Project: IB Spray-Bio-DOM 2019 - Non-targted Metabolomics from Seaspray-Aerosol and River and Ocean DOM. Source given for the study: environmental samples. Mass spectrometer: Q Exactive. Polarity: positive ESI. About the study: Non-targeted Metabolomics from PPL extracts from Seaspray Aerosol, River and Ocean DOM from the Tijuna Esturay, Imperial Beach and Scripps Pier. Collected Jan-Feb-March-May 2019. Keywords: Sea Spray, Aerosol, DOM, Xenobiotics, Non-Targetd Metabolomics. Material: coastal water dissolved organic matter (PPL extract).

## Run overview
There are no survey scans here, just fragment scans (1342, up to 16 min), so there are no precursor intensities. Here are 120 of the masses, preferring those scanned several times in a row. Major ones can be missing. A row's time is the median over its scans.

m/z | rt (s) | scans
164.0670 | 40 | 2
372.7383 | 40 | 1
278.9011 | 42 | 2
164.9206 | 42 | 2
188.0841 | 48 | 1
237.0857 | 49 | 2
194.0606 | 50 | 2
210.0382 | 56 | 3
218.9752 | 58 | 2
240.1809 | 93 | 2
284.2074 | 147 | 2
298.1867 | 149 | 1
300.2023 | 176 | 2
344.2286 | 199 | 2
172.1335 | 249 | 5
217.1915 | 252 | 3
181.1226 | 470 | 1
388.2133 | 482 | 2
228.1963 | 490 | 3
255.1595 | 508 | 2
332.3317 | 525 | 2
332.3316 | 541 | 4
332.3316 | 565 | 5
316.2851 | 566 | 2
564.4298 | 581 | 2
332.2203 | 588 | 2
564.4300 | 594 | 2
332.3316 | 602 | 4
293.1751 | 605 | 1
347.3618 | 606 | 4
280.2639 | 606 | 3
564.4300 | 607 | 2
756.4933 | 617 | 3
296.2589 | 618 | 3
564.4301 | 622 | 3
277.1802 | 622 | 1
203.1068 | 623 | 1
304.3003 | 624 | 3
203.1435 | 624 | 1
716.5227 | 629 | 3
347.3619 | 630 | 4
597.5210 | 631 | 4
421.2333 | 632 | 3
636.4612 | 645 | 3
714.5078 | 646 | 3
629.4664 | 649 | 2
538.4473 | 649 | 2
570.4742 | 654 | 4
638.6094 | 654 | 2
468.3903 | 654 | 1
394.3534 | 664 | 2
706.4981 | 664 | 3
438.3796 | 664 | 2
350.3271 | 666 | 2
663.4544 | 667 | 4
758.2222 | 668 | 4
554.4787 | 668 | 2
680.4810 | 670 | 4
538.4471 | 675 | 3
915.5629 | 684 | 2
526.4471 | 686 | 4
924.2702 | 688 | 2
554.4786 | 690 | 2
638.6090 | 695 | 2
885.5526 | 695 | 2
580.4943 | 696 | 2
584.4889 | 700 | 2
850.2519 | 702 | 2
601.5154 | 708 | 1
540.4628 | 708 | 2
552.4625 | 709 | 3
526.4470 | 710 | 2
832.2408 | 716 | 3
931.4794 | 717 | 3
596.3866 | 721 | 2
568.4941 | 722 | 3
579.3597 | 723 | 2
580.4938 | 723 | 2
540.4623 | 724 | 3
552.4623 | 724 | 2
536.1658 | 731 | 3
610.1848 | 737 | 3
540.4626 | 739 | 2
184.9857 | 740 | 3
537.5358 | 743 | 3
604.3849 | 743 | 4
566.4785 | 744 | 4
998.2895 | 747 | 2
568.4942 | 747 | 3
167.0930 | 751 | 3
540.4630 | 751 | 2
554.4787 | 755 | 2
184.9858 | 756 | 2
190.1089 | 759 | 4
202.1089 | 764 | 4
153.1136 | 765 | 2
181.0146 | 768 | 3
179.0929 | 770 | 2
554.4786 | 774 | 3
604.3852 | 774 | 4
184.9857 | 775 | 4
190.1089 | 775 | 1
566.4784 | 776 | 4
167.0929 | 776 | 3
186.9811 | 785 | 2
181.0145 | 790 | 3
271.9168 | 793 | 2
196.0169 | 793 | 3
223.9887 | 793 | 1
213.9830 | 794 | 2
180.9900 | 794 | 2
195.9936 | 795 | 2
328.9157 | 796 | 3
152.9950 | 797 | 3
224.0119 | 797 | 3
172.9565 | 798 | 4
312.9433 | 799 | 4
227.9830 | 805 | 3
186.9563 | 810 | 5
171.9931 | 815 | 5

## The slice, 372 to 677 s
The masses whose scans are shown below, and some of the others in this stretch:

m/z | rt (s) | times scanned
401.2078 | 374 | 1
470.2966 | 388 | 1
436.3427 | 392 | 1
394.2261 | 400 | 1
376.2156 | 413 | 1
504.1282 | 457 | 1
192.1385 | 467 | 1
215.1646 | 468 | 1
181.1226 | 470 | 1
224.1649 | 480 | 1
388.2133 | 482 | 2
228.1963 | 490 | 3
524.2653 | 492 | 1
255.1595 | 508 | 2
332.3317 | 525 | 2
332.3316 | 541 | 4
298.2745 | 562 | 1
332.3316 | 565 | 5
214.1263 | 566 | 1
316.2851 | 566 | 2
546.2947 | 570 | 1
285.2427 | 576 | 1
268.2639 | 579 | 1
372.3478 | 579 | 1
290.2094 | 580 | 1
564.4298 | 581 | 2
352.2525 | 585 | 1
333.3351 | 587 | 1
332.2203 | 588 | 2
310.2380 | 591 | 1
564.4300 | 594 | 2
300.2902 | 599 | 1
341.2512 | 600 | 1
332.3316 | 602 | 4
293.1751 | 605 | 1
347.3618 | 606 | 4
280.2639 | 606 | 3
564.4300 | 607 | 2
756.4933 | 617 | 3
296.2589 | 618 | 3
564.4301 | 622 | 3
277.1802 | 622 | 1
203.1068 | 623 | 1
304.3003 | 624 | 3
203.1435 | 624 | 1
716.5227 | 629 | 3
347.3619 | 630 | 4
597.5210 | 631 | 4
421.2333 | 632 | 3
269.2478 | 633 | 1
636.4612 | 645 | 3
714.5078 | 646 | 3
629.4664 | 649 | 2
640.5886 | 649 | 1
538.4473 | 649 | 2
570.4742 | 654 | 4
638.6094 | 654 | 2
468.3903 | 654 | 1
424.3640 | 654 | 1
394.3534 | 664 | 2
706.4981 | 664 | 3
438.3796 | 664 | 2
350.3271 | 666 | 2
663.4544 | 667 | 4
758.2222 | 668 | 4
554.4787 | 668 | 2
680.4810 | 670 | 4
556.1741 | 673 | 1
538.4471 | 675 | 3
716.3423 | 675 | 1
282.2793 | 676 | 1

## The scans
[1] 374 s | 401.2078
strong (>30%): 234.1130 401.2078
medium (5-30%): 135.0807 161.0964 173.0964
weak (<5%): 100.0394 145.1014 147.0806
Likely formula C22H28N2O5 ([M+H]+, ion C22H29N2O5+).
Peak assignments:
100.0394 C4H6NO2+
135.0807 C9H11O+
145.1014 C11H13+
147.0806 C10H11O+
161.0964 C11H13O+
173.0964 C12H13O+
234.1130 C13H16NO3+
401.2078 C22H29N2O5+ (precursor)
Candidates for C22H28N2O5 [M+H]+, with the chance of each:
CC(Cc1ccc(OCC2CNC(=O)O2)cc1)NCC(O)COc1ccccc1 (in silico): 0.20
other: 0.80

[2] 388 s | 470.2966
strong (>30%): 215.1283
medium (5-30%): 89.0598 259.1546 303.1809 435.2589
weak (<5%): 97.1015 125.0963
Likely formula C21H40O10 ([M+NH4]+, ion C21H44NO10+).
Peak assignments:
89.0598 C4H9O2+
97.1015 C7H13+
125.0963 C8H13O+
215.1283 C11H19O4+
435.2589 C21H39O9+ (H2O + NH3 lost)
Candidates for C21H40O10 [M+NH4]+, with the chance of each:
O=C(O)CCCCCCCC(=O)OCCOCCOCCOCCOCCOCCO (in silico): 0.21
other: 0.79

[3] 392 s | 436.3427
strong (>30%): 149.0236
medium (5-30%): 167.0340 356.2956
Composition C26H46NO4+; not identified further. Likely class: Benzene and substituted derivatives.
Peak assignments:
149.0236 C8H5O3+
167.0340 C8H7O4+
356.2956 C24H38NO+
Candidates for C26H42O4 [M+NH4]+, with the chance of each:
Dinonyl phthalate, CCCCCCCCCOC(=O)c1ccccc1C(=O)OCCCCCCCCC: 0.17
2-octadecoxycarbonylbenzoic acid, CCCCCCCCCCCCCCCCCCOC(=O)c1ccccc1C(=O)O: 0.07
Octyl decyl phthalate, CCCCCCCCCCOC(=O)c1ccccc1C(=O)OCCCCCCCC: 0.06
bis(2-ethylheptyl) benzene-1,2-dicarboxylate, CCCCCC(CC)COC(=O)c1ccccc1C(=O)OCC(CC)CCCCC: 0.04
other: 0.66

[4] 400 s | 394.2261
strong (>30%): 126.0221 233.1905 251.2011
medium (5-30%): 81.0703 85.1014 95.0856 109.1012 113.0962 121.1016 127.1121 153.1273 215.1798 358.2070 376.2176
Likely formula C18H35NO6S ([M+H]+, ion C18H36NO6S+).
Peak assignments:
81.0703 C6H9+
85.1014 C6H13+
95.0856 C7H11+
109.1012 C8H13+
113.0962 C7H13O+
121.1016 C9H13+
126.0221 C2H8NO3S+
127.1121 C8H15O+
153.1273 C10H17O+
215.1798 C16H23+
233.1905 C16H25O+
251.2011 C16H27O2+
Candidates for C18H35NO6S [M+H]+, with the chance of each:
O=C(CCCCCCCCO)CCCCCCC(=O)NCCS(=O)(=O)O (in silico): 0.09
O=C(CCCCCCO)CCCCCCCCC(=O)NCCS(=O)(=O)O (in silico): 0.08
O=C(O)CCCCCCCCCCCCCCC(=O)NCCS(=O)(=O)O (in silico): 0.03
other: 0.80

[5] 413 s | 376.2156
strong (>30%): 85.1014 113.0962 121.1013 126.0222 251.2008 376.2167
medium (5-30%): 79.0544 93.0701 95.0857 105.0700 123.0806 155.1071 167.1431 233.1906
A weak lead: FA 16:2;O amide of taurine, C18H33NO5S, [M+H]+.
Peak assignments:
79.0544 C6H7+
85.1014 C6H13+
93.0701 C7H9+
95.0857 C7H11+
105.0700 C8H9+
113.0962 C7H13O+
121.1013 C9H13+
123.0806 C8H11O+
126.0222 C2H8NO3S+
155.1071 C9H15O2+
167.1431 C11H19O+
233.1906 C16H25O+
251.2008 C16H27O2+
376.2167 C18H34NO5S+ (precursor)

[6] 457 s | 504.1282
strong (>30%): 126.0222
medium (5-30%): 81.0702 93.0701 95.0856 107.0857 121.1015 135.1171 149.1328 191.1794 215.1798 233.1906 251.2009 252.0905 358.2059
Small ions: 149.1328 C11H17+, 135.1171 C10H15+, 121.1015 C9H13+, 107.0857 C8H11+, 95.0856 C7H11+, 93.0701 C7H9+, 81.0702 C6H9+. Tentative formulas, best first: C19H26N3O11S+, score 0.10. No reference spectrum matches.

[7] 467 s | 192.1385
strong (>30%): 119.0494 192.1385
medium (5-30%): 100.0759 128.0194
Composition C12H18NO+; not identified further.
Peak assignments:
100.0759 C5H10NO+ (C7H8 lost)
119.0494 C8H7O+ (C4H11N lost)
192.1385 C12H18NO+ (precursor)

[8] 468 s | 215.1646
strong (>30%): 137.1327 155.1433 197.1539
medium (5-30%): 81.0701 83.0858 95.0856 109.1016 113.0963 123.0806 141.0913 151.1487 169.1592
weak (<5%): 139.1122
Likely formula C12H22O3 ([M+H]+, ion C12H23O3+).
Peak assignments:
81.0701 C6H9+
83.0858 C6H11+
95.0856 C7H11+
109.1016 C8H13+
113.0963 C7H13O+
137.1327 C10H17+ (C2H6O3 lost)
139.1122 C9H15O+ (C3H8O2 lost)
141.0913 C8H13O2+ (C4H10O lost)
151.1487 C11H19+ (CH2O2 + H2O lost)
155.1433 C10H19O+ (C2H4O2 lost)
169.1592 C11H21O+ (CH2O2 lost)
197.1539 C12H21O2+ (H2O lost)

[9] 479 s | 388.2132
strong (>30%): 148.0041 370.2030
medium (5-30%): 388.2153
Tentative composition C17H35NNaO5S+.
Peak assignments:
370.2030 C17H33NNaO4S+ (H2O lost)
388.2153 C17H35NNaO5S+ (precursor)

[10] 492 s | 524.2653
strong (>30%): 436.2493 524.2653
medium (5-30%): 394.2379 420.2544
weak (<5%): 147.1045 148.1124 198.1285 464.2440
Tentative composition C30H38NO7+.
Peak assignments:
147.1045 C10H13N+•
148.1124 C10H14N+
198.1285 C14H16N+
394.2379 C25H32NO3+
420.2544 C27H34NO3+
436.2493 C27H34NO4+ (C3H4O3 lost)
464.2440 C28H34NO5+ (C2H4O2 lost)
524.2653 C30H38NO7+ (precursor)

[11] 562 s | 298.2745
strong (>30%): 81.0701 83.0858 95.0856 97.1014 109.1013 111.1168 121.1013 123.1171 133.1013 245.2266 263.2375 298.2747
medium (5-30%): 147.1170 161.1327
Composition C18H36NO2+; not identified further. Likely class: Fatty Acyls.
Peak assignments:
81.0701 C6H9+
83.0858 C6H11+
95.0856 C7H11+
97.1014 C7H13+
109.1013 C8H13+
111.1168 C8H15+
121.1013 C9H13+
123.1171 C9H15+
133.1013 C10H13+
147.1170 C11H15+
161.1327 C12H17+
245.2266 C18H29+ (2 H2O + NH3 lost)
263.2375 C18H31O+ (H2O + NH3 lost)
298.2747 C18H36NO2+ (precursor)

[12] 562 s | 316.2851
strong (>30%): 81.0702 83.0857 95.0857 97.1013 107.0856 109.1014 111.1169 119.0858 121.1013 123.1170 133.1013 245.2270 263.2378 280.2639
Composition C18H38NO3+; not identified further.
Peak assignments:
81.0702 C6H9+
83.0857 C6H11+
95.0857 C7H11+
97.1013 C7H13+
107.0856 C8H11+
109.1014 C8H13+
111.1169 C8H15+
119.0858 C9H11+
121.1013 C9H13+
123.1170 C9H15+
133.1013 C10H13+
245.2270 C18H29+
263.2378 C18H31O+ (2 H2O + NH3 lost)
280.2639 C18H34NO+ (2 H2O lost)

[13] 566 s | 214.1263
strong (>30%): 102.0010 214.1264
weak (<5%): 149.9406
Best structure, with high confidence: Octhilinone, CCCCCCCCn1sccc1=O (C11H19NOS, [M+H]+).
Peak assignments:
102.0010 C3H4NOS+
214.1264 C11H20NOS+ (precursor)
Candidates for C11H19NOS [M+H]+, with the chance of each:
Octhilinone, CCCCCCCCn1sccc1=O: 0.93
2-octoxy-1,3-thiazole, CCCCCCCCOc1nccs1: 0.03
other: 0.04

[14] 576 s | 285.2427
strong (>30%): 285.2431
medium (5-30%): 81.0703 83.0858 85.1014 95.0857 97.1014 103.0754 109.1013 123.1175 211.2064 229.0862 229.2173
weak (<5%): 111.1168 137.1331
Composition C17H33O3+; not identified further.
Peak assignments:
81.0703 C6H9+
83.0858 C6H11+
85.1014 C6H13+
95.0857 C7H11+
97.1014 C7H13+
103.0754 C5H11O2+
109.1013 C8H13+
111.1168 C8H15+
123.1175 C9H15+
137.1331 C10H17+
211.2064 C14H27O+ (C3H6O2 lost)
229.2173 C14H29O2+ (C3H4O lost)
285.2431 C17H33O3+ (precursor)

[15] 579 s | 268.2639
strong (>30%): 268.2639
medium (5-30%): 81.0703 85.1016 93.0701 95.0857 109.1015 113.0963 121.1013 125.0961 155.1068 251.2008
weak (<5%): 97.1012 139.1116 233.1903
Composition C17H34NO+; not identified further. Another ion of the same compound would help confirm this.
Peak assignments:
81.0703 C6H9+
85.1016 C6H13+
93.0701 C7H9+
95.0857 C7H11+
97.1012 C7H13+
109.1015 C8H13+
113.0963 C7H13O+
121.1013 C9H13+
125.0961 C8H13O+
139.1116 C9H15O+
268.2639 C17H34NO+ (precursor)

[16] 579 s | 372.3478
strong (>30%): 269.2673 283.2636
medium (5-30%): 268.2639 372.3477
Tentative composition C22H46NO3+.
Peak assignments:
268.2639 C17H34NO+
283.2636 C18H35O2+ (C4H11NO lost)
372.3477 C22H46NO3+ (precursor)
Candidates, with the chance of each:
3-hydroxybutyl (Z)-octadec-9-enoate, CCCCCCCCC=CCCCCCCCC(=O)OCCC(C)O as [M+NH4]+: 0.17
2-hexadecanoyloxyethyl-(2-hydroxyethyl)-dimethylazanium, CCCCCCCCCCCCCCCC(=O)OCC[N+](C)(C)CCO as [M]+: 0.06
2-hydroxybutyl (Z)-octadec-9-enoate, CCCCCCCCC=CCCCCCCCC(=O)OCC(O)CC as [M+NH4]+: 0.05
other: 0.72

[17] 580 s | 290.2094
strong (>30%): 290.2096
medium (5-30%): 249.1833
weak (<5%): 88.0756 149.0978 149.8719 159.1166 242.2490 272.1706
Likely formula C16H29NO2 ([M+Na]+, ion C16H29NNaO2+). Another ion of the same compound would help confirm this.
Peak assignments:
88.0756 C4H10NO+
159.1166 C12H15+
249.1833 C14H26NaO2+ (C2H3N lost)
290.2096 C16H29NNaO2+ (precursor)

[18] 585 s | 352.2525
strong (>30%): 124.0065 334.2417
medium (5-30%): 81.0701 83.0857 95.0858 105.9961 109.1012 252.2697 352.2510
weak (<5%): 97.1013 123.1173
Likely formula C17H37NO4S ([M+H]+, ion C17H38NO4S+).
Peak assignments:
81.0701 C6H9+
83.0857 C6H11+
95.0858 C7H11+
97.1013 C7H13+
105.9961 C2H4NO2S+
109.1012 C8H13+
123.1173 C9H15+
124.0065 C2H6NO3S+
252.2697 C17H34N+
334.2417 C17H36NO3S+ (H2O lost)
352.2510 C17H38NO4S+ (precursor)

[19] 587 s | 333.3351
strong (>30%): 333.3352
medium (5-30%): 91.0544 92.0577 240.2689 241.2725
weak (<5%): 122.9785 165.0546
Tentatively Benzyl-dimethyl-tetradecylammonium, CCCCCCCCCCCCCC[N+](C)(C)Cc1ccccc1 or a related isomer (C23H42N, [M]+). What was isolated is the M+1 isotope of that ion.

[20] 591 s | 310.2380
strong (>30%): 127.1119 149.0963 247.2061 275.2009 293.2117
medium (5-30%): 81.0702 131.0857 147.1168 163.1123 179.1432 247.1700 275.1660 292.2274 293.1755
Composition C18H32NO3+; not identified further.
Peak assignments:
81.0702 C6H9+
127.1119 C8H15O+
131.0857 C10H11+
147.1168 C11H15+
149.0963 C10H13O+
163.1123 C11H15O+
179.1432 C12H19O+
247.1700 C16H23O2+
247.2061 C17H27O+ (CH5NO2 lost)
275.2009 C18H27O2+ (H2O + NH3 lost)
292.2274 C18H30NO2+ (H2O lost)
293.2117 C18H29O3+ (NH3 lost)

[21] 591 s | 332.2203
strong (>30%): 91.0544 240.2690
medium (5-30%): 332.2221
Composition C18H31NNaO3+; not identified further. Another ion of the same compound would help confirm this.
Peak assignments:
91.0544 C7H7+
332.2221 C18H31NNaO3+ (precursor)

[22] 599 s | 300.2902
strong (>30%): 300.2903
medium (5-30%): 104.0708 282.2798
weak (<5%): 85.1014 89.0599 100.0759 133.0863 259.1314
Likely formula C18H37NO2 ([M+H]+, ion C18H38NO2+).
Peak assignments:
85.1014 C6H13+
100.0759 C5H10NO+
104.0708 C4H10NO2+
282.2798 C18H36NO+ (H2O lost)
300.2903 C18H38NO2+ (precursor)

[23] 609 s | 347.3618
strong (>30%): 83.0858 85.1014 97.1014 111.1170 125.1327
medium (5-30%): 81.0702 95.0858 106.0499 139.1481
Small ions: 139.1481 C10H19+, 125.1327 C9H17+, 111.1170 C8H15+, 106.0499 C3H8NO3+, 97.1014 C7H13+, 95.0858 C7H11+, 85.1014 C6H13+, 83.0858 C6H11+, 81.0702 C6H9+. No confident formula. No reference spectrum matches.

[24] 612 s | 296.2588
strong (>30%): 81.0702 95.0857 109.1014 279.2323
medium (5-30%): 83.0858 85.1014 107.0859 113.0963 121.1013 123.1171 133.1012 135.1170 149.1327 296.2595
Composition C18H34NO2+; not identified further.
Peak assignments:
81.0702 C6H9+
83.0858 C6H11+
85.1014 C6H13+
95.0857 C7H11+
107.0859 C8H11+
109.1014 C8H13+
113.0963 C7H13O+
121.1013 C9H13+
123.1171 C9H15+
133.1012 C10H13+
135.1170 C10H15+
149.1327 C11H17+
279.2323 C18H31O2+ (NH3 lost)
296.2595 C18H34NO2+ (precursor)

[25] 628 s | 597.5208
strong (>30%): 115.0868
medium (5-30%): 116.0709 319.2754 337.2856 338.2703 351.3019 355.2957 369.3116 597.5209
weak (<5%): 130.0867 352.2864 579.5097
Likely formula C35H68N2O5 ([M+H]+, ion C35H69N2O5+). Likely class: Carboxylic acids and derivatives.
Peak assignments:
115.0868 C5H11N2O+
116.0709 C5H10NO2+
130.0867 C6H12NO2+
319.2754 C20H35N2O+
337.2856 C20H37N2O2+
338.2703 C20H36NO3+
351.3019 C21H39N2O2+
355.2957 C20H39N2O3+
369.3116 C21H41N2O3+
579.5097 C35H67N2O4+ (H2O lost)
597.5209 C35H69N2O5+ (precursor)
Candidates for C35H68N2O5 [M+H]+, with the chance of each:
CCCCCCCCCCCCC(CC(=O)NC(CCCN)C(=O)O)OC(=O)CCCCCCCCCCCC(C)C (in silico): 0.10
CC(C)CCCCCCCCCCCC(=O)OC(CCCCCCCCCC(C)C)CC(=O)NC(CCCN)C(=O)O (in silico): 0.05
CCCCCCCCCCCCCCC(=O)OC(CCCCCCC)CCCCCCC(=O)NC(CCCN)C(=O)O: 0.03
5-amino-2-(9-undecanoyloxynonadecanoylamino)pentanoic acid, CCCCCCCCCCC(=O)OC(CCCCCCCCCC)CCCCCCCC(=O)NC(CCCN)C(=O)O: 0.03
other: 0.79

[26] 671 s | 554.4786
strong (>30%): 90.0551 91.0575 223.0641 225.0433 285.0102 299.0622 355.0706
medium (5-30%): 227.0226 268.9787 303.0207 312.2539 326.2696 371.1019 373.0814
Likely siloxane background ion.

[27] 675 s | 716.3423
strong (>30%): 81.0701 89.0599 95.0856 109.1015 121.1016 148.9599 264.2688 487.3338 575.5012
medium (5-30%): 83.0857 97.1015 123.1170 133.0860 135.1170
Small ions: 135.1170 C10H15+, 133.0860 C6H13O3+, 123.1170 C9H15+, 121.1016 C9H13+, 109.1015 C8H13+, 97.1015 C7H13+, 95.0856 C7H11+, 89.0599 C4H9O2+, 83.0857 C6H11+, 81.0701 C6H9+. No confident formula. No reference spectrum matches.

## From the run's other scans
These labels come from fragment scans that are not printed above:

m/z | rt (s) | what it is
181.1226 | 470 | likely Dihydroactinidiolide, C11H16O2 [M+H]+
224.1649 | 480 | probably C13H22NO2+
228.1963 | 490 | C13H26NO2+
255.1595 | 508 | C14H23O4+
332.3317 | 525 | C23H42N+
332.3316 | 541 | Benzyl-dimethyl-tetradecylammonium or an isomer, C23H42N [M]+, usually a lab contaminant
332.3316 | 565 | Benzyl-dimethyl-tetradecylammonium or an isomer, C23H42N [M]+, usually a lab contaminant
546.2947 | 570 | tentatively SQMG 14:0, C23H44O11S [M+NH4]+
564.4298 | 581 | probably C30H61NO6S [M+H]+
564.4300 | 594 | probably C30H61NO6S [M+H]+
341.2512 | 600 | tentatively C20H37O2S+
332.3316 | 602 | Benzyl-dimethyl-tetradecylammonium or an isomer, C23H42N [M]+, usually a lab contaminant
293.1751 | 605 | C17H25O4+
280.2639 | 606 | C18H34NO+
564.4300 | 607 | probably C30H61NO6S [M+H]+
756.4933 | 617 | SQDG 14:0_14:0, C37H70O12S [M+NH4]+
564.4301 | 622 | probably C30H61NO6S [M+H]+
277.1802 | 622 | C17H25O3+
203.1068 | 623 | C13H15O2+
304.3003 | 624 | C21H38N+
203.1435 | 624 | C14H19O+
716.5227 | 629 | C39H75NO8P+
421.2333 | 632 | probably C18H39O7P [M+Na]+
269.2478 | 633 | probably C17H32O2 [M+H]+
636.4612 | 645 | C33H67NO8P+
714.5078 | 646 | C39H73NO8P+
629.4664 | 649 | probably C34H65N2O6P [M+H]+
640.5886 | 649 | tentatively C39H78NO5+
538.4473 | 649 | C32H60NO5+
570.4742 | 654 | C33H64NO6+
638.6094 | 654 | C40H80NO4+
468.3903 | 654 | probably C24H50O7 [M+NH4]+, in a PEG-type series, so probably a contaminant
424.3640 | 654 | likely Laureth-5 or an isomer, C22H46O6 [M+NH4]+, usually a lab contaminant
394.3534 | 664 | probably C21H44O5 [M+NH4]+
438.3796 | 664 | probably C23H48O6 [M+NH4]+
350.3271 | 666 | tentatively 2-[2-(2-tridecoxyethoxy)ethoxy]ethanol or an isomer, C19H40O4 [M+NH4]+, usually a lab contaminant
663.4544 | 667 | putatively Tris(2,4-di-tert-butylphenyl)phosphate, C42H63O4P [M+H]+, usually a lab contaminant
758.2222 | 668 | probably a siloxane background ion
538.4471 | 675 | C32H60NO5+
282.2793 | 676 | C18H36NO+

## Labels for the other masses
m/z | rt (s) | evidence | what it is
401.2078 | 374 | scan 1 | probably C22H28N2O5 [M+H]+
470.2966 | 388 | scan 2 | probably C21H40O10 [M+NH4]+
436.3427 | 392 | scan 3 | C26H46NO4+
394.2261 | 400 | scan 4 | probably C18H35NO6S [M+H]+
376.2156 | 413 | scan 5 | tentatively FA 16:2;O amide of taurine, C18H33NO5S [M+H]+
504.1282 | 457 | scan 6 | no label
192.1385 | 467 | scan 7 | C12H18NO+
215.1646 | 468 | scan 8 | probably C12H22O3 [M+H]+
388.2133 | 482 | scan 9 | tentatively C17H35NNaO5S+
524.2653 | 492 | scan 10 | tentatively C30H38NO7+
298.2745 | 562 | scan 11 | C18H36NO2+
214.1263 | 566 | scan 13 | Octhilinone, C11H19NOS [M+H]+, usually a lab contaminant
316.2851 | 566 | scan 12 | C18H38NO3+
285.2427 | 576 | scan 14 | C17H33O3+
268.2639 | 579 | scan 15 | probably C17H34NO+
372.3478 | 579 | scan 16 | tentatively C22H46NO3+
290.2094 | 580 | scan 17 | probably C16H29NO2 [M+Na]+
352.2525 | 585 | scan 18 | probably C17H37NO4S [M+H]+
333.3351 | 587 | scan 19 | perhaps an isotope peak of C23H42N+
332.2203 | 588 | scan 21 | probably C18H31NNaO3+
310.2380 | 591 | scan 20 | C18H32NO3+
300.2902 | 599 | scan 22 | probably C18H37NO2 [M+H]+
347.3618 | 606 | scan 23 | no label
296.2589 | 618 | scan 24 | C18H34NO2+
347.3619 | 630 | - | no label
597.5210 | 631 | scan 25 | probably C35H68N2O5 [M+H]+
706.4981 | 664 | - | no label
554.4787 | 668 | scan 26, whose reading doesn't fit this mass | no label
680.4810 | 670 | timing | probably [M+NH4]+ of the molecule that gives 663.4544 (putatively Tris(2,4-di-tert-butylphenyl)phosphate), usually a lab contaminant
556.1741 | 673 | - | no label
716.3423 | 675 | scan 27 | no label

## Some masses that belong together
- At 667 s, 2 masses probably come from one molecule, putatively Tris(2,4-di-tert-butylphenyl)phosphate (C42H63O4P), usually a lab contaminant: 663.4544 [M+H]+ and 680.4810 [M+NH4]+.